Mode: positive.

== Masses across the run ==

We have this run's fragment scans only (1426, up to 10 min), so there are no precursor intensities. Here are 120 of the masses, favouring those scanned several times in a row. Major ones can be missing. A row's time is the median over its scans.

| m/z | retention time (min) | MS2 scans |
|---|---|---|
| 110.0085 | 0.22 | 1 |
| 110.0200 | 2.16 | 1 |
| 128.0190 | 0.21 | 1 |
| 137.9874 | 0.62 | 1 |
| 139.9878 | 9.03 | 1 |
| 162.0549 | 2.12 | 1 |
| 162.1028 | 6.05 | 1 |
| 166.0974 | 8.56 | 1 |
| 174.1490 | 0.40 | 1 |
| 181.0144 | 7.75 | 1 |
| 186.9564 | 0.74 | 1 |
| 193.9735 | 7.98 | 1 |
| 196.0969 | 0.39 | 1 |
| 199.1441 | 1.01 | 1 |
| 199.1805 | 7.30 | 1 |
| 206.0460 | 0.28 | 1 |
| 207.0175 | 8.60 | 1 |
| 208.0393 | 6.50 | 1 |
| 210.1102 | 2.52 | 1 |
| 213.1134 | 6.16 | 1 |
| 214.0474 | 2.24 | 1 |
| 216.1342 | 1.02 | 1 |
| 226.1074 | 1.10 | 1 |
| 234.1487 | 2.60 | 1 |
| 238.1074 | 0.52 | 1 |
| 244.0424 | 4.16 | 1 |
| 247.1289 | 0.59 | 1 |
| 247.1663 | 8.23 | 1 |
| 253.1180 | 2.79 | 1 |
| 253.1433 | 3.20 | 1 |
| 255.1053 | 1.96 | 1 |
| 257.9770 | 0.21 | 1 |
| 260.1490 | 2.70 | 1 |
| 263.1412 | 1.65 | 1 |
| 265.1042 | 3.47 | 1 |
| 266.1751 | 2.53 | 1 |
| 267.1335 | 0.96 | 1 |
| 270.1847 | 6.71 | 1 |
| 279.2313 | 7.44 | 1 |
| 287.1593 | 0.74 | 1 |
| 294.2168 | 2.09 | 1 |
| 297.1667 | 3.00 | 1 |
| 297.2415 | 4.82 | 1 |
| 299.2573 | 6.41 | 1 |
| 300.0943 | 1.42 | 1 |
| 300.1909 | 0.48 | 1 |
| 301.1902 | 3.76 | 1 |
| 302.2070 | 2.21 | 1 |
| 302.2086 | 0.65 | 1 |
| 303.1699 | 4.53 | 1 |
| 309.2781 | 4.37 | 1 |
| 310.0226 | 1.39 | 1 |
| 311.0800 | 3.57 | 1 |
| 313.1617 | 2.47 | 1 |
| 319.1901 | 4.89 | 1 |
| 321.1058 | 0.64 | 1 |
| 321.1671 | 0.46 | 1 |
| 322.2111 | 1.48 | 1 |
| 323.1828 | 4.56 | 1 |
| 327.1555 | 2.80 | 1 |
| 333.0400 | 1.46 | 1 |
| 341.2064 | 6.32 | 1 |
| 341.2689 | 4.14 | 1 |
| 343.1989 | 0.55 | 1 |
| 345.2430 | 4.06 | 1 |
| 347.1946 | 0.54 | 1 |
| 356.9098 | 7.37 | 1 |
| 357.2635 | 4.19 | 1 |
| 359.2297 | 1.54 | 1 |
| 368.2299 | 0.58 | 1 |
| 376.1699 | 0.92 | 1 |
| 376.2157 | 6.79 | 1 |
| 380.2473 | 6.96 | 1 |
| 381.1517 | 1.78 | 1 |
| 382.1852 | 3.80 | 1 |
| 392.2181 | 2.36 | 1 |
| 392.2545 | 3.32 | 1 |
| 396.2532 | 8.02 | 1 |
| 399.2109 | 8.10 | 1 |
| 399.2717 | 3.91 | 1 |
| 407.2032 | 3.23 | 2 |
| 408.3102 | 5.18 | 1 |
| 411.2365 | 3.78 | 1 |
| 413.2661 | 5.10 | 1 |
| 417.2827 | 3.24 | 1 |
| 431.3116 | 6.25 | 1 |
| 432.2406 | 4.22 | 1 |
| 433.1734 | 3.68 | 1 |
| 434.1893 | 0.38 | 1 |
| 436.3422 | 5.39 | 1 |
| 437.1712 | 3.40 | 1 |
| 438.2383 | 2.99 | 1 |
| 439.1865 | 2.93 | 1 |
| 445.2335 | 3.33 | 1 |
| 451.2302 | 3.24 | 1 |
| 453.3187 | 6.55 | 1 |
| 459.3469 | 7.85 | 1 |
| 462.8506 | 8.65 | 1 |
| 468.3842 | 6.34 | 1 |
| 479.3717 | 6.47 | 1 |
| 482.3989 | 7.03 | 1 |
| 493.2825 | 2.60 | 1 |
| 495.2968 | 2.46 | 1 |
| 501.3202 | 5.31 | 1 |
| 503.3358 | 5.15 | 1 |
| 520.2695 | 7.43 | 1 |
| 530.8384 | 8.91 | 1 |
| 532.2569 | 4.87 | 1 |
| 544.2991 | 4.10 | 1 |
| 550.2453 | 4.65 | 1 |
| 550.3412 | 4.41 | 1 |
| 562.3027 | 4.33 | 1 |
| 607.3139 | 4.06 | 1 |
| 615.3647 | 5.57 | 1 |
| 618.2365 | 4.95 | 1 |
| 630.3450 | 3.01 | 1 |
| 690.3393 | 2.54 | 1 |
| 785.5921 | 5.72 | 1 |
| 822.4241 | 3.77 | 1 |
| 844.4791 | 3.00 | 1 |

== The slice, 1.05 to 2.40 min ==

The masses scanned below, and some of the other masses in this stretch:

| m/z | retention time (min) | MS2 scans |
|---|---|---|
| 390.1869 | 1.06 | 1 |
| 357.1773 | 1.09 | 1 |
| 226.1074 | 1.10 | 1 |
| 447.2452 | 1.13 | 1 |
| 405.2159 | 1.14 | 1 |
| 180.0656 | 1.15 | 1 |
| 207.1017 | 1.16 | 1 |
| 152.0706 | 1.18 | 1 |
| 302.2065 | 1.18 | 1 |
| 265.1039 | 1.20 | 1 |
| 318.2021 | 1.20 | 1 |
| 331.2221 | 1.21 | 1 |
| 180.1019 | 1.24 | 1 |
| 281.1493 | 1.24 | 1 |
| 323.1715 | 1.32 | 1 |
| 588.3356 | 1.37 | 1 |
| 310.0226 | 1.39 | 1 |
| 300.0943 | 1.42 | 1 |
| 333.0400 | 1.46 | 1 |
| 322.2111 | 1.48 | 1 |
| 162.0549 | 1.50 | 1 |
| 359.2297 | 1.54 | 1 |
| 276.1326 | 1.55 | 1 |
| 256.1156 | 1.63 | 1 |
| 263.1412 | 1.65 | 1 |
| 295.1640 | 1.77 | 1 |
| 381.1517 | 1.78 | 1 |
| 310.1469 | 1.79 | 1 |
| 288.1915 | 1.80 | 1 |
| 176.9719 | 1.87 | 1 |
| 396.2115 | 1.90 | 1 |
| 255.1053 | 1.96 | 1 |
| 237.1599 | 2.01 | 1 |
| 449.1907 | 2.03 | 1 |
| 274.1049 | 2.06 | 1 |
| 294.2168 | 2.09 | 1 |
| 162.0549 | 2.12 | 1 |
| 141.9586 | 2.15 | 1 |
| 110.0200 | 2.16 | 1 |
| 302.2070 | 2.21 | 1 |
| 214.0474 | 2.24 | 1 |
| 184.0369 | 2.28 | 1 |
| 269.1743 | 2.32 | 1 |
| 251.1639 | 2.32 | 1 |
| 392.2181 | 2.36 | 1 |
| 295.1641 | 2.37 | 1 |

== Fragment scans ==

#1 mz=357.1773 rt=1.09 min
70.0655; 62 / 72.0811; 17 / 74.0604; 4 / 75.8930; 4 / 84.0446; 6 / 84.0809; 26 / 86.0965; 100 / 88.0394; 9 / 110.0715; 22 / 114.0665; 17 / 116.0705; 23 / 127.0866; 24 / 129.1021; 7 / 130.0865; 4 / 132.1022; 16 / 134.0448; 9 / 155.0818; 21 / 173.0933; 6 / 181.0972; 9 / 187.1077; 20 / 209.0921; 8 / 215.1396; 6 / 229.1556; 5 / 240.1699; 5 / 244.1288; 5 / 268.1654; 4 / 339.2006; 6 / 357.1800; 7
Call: Tentative composition C15H25N4O6+. This ion alone may not settle the call. (p = 0.87)

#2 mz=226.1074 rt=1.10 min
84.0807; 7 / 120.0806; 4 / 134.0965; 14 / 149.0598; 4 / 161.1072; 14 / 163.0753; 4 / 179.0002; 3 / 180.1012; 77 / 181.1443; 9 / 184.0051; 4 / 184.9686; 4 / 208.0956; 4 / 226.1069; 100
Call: C11H16NO4+; most likely C11H15NO4 as [M+H]+. No structure assigned. (p = 0.93) Class: Carboxylic acids and derivatives.

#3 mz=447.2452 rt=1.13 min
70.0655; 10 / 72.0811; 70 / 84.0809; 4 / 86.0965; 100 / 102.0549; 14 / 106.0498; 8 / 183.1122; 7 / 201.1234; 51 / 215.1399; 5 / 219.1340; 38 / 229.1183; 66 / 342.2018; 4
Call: Fragments: 229.1183 C10H17N2O4+, 219.1340 C9H19N2O4+, 201.1234 C9H17N2O3+, 102.0549 C4H8NO2+, 86.0965 C5H12N+, 72.0811 C4H10N+. C19H35N4O8+; most likely C19H34N4O8 as [M+H]+. No structure assigned. (p = 1.00). Class: Polypeptides.
Ranked candidates for C19H34N4O8 [M+H]+: 0.16 CCC(C)C(NC(=O)C(CCC(=O)O)NC(=O)C(N)C(C)C)C(=O)NC(CO)C(=O)O (in silico) | 0.84 something else

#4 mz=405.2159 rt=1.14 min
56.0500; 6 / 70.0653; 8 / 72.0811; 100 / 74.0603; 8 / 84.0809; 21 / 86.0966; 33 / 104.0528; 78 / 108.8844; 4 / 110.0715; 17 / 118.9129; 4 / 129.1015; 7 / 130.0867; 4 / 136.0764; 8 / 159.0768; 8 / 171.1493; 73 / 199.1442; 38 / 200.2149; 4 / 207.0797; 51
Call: Assigned product ions: 199.1442 C10H19N2O2+, 171.1493 C9H19N2O+, 104.0528 C4H10NS+, 72.0811 C4H10N+. Tentative composition C17H33N4O5S+. (p = 0.59).
Ranked candidates for C17H32N4O5S [M+H]+: 0.11 CSCCC(NC(=O)C(NC(=O)C(N)C(C)C)C(C)C)C(=O)NCC(=O)O (in silico) | 0.89 something else

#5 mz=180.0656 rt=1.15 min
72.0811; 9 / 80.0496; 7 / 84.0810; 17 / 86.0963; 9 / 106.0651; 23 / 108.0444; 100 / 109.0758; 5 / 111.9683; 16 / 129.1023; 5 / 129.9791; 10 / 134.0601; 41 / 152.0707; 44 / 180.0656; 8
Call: Fragment formulas: 152.0707 C8H10NO2+, 134.0601 C8H8NO+, 108.0444 C6H6NO+. Ion formula C9H10NO3+; adduct and structure open. (p = 0.99).
Ranked candidates: 0.08 2-[2-formyl-5-(hydroxymethyl)pyrrol-1-yl]propanoic acid, CC(C(=O)O)n1c(C=O)ccc1CO as [M+H-H2O]+ (in silico) | 0.04 CC1C(=O)OCc2ccc(C=O)n21 as [M+H]+ | 0.88 something else

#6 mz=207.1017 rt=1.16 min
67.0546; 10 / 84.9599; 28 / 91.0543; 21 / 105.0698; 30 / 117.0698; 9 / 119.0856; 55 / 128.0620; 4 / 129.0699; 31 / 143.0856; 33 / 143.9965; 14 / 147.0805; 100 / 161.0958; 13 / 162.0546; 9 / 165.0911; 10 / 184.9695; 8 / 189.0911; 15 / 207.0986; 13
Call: Ion formula C12H15O3+; adduct and structure open. (p = 1.00)

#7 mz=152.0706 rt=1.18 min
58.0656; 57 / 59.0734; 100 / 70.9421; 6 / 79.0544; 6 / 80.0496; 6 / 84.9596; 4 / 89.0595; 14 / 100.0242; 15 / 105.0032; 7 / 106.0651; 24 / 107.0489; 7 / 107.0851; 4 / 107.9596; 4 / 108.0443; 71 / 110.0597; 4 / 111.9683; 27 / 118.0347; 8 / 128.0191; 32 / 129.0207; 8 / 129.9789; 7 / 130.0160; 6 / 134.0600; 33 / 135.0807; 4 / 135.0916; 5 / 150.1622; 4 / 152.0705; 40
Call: Fragments: 134.0600 C8H8NO+, 108.0443 C6H6NO+. Ion formula C8H10NO2+; adduct and structure open.

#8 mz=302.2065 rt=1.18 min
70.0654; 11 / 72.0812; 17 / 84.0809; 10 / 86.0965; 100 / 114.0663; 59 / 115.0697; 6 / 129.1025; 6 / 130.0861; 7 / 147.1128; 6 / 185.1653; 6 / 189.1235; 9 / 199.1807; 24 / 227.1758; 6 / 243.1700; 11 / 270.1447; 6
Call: C14H28N3O4+; most likely C14H27N3O4 as [M+H]+. No structure assigned. (p = 0.91)

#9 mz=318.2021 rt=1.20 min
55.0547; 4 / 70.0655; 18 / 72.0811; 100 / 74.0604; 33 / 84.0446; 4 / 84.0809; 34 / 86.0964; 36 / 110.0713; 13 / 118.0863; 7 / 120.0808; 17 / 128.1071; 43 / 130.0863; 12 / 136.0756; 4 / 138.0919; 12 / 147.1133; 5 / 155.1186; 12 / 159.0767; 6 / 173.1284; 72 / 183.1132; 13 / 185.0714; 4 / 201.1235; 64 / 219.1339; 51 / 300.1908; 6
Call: C14H28N3O5+; most likely C14H27N3O5 as [M+H]+. No structure assigned. (p = 0.99).
Ranked candidates for C14H27N3O5 [M+H]+: 0.49 Val-Thr-Val, CC(C)C(N)C(=O)NC(C(=O)NC(C(=O)O)C(C)C)C(C)O | 0.51 something else

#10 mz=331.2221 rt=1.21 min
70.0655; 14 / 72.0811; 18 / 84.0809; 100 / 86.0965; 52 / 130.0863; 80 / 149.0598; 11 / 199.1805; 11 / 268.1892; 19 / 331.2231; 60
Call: C16H31N2O5+; most likely C16H30N2O5 as [M+H]+. No structure assigned. (p = 0.94). Class: Carboxylic acids and derivatives.
Ranked candidates for C16H30N2O5 [M+H]+: 0.12 NC(CCCCNC(=O)CCCCCCCCC(=O)O)C(=O)O (in silico) | 0.07 NCCCCC(NC(=O)CCCCCCCCC(=O)O)C(=O)O (in silico) | 0.81 something else

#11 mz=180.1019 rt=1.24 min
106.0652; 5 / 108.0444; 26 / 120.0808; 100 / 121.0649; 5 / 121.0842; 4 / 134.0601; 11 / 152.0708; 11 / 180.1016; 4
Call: Assigned product ions: 120.0808 C8H10N+, 108.0444 C6H6NO+. C10H14NO2+; most likely C10H13NO2 as [M+H]+. No structure assigned. (p = 0.96).
Ranked candidates for C10H13NO2 [M+H]+: 0.06 N-[4-(2-hydroxyethyl)phenyl]acetamide, CC(=O)Nc1ccc(CCO)cc1 | 0.04 Methyl l-phenylalaninate, COC(=O)C(N)Cc1ccccc1 | 0.90 something else

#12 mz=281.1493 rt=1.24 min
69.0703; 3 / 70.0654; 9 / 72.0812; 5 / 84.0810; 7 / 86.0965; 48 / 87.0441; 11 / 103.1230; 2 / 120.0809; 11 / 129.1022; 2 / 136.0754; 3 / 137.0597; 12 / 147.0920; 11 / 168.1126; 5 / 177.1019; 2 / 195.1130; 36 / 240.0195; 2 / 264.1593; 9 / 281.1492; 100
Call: Tentative composition C14H21N2O4+. (p = 0.78)

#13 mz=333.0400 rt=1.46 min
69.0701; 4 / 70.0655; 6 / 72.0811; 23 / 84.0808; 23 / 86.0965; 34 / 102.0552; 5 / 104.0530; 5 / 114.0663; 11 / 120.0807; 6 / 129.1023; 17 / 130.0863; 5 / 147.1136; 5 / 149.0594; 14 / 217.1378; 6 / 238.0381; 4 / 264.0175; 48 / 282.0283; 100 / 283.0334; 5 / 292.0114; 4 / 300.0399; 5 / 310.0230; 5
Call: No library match. Tentative formulas, best first: C11H13N2O8S+ 0.12. By mass alone: 120.0807 C8H10N+, 86.0965 C5H12N+, 84.0808 C5H10N+, 72.0811 C4H10N+, 70.0655 C4H8N+.

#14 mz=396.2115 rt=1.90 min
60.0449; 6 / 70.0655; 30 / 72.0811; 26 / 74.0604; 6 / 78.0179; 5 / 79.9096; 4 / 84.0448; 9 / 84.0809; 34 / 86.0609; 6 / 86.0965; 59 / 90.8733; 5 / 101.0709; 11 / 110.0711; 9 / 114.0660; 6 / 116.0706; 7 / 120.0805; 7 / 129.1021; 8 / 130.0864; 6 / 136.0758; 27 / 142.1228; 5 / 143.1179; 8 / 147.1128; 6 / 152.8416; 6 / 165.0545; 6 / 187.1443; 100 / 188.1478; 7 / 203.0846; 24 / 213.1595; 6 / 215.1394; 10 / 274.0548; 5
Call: C19H30N3O6+; most likely C19H29N3O6 as [M+H]+. No structure assigned. (p = 0.96). Class: Polypeptides.
Ranked candidates for C19H29N3O6 [M+H]+: 0.08 Leu-Thr-Tyr, CC(C)CC(N)C(=O)NC(C(=O)NC(Cc1ccc(O)cc1)C(=O)O)C(C)O | 0.03 Thr-Leu-Tyr, CC(C)CC(NC(=O)C(N)C(C)O)C(=O)NC(Cc1ccc(O)cc1)C(=O)O | 0.89 something else

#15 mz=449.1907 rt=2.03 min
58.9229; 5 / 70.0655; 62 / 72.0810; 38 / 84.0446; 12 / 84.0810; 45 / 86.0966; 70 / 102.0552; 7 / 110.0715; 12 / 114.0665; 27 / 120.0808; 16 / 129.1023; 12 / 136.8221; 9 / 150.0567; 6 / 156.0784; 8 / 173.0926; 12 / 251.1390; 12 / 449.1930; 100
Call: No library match. No formula scored well. By mass alone: 120.0808 C8H10N+, 86.0966 C5H12N+, 84.0810 C5H10N+, 72.0810 C4H10N+, 70.0655 C4H8N+.

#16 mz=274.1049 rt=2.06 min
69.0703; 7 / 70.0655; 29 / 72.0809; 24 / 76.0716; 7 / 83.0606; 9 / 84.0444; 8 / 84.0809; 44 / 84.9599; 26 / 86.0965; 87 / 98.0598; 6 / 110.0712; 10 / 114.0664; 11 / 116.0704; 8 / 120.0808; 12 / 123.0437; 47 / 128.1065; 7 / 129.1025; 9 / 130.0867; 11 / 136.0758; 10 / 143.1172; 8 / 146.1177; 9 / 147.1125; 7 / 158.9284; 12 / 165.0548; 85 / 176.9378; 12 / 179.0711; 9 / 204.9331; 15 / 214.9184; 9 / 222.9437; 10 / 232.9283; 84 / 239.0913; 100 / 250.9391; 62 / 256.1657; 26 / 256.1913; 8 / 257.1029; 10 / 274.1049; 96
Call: Tentative composition C13H17NNaO4+. (p = 0.53).
Ranked candidates for C13H17NO4 [M+Na]+: 0.28 3-(3,4-dihydroxyphenyl)-1-morpholin-4-ylpropan-1-one, O=C(CCc1ccc(O)c(O)c1)N1CCOCC1 | 0.05 CCOC(=O)C(Cc1ccc(O)cc1)NC(C)=O | 0.67 something else

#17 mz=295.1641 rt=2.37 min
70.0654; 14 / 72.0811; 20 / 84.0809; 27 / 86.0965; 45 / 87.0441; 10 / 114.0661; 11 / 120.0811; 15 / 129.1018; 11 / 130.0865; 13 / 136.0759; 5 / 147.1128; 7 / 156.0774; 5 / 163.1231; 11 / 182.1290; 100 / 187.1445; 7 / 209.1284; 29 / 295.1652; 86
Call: Tentative composition C15H23N2O4+. This scan alone may not settle the call. (p = 0.81)

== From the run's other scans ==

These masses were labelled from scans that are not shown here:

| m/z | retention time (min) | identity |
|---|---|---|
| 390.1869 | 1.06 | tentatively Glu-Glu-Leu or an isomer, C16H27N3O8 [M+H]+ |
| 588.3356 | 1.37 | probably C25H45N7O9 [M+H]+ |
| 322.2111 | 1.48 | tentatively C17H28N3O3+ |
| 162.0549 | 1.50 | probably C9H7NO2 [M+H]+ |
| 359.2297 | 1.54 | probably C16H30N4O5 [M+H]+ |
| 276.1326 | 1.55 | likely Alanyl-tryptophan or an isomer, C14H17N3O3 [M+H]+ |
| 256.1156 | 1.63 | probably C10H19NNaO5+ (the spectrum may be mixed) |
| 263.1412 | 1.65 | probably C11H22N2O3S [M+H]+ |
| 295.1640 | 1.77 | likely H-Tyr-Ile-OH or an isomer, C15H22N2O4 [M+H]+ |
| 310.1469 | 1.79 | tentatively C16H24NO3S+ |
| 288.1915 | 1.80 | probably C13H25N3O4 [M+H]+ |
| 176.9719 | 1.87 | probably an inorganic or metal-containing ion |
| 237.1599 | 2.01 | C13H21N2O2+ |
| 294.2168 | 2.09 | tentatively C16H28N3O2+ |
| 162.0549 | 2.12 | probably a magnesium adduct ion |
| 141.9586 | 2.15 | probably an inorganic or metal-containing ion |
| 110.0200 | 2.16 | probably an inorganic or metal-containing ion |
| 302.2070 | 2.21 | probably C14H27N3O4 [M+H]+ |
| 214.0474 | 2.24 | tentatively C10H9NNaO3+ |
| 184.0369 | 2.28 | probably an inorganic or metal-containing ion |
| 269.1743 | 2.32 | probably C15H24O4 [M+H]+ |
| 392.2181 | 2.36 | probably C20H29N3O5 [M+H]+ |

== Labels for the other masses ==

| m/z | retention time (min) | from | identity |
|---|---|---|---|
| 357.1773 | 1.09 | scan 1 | tentatively C15H25N4O6+ |
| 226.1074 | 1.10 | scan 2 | probably C11H15NO4 [M+H]+ |
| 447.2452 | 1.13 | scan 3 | probably C19H34N4O8 [M+H]+ |
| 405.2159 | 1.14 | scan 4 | tentatively C17H33N4O5S+ |
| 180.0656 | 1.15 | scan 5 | C9H10NO3+ |
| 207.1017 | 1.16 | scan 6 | C12H15O3+ |
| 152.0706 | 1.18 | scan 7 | probably C8H10NO2+ |
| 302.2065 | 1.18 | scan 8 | probably C14H27N3O4 [M+H]+ |
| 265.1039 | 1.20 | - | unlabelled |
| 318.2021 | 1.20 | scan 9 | probably C14H27N3O5 [M+H]+ |
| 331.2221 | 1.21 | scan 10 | probably C16H30N2O5 [M+H]+ |
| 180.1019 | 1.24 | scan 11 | probably C10H13NO2 [M+H]+ |
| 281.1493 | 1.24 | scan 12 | tentatively C14H21N2O4+ |
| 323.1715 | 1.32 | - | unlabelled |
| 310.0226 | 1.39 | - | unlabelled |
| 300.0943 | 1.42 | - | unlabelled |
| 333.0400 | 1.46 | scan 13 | unlabelled |
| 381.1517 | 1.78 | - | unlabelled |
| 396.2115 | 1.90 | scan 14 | probably C19H29N3O6 [M+H]+ |
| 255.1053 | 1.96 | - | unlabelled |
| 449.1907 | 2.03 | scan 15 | unlabelled |
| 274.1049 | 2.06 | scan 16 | tentatively C13H17NNaO4+ |
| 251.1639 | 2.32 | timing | probably [M+H-H2O]+ of the molecule that gives 269.1743 (C15H24O4) |
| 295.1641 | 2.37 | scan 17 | tentatively C15H23N2O4+ |

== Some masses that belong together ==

- At 2.32 min, 2 masses probably come from one molecule, C15H24O4: 269.1743 [M+H]+ and 251.1639 [M+H-H2O]+.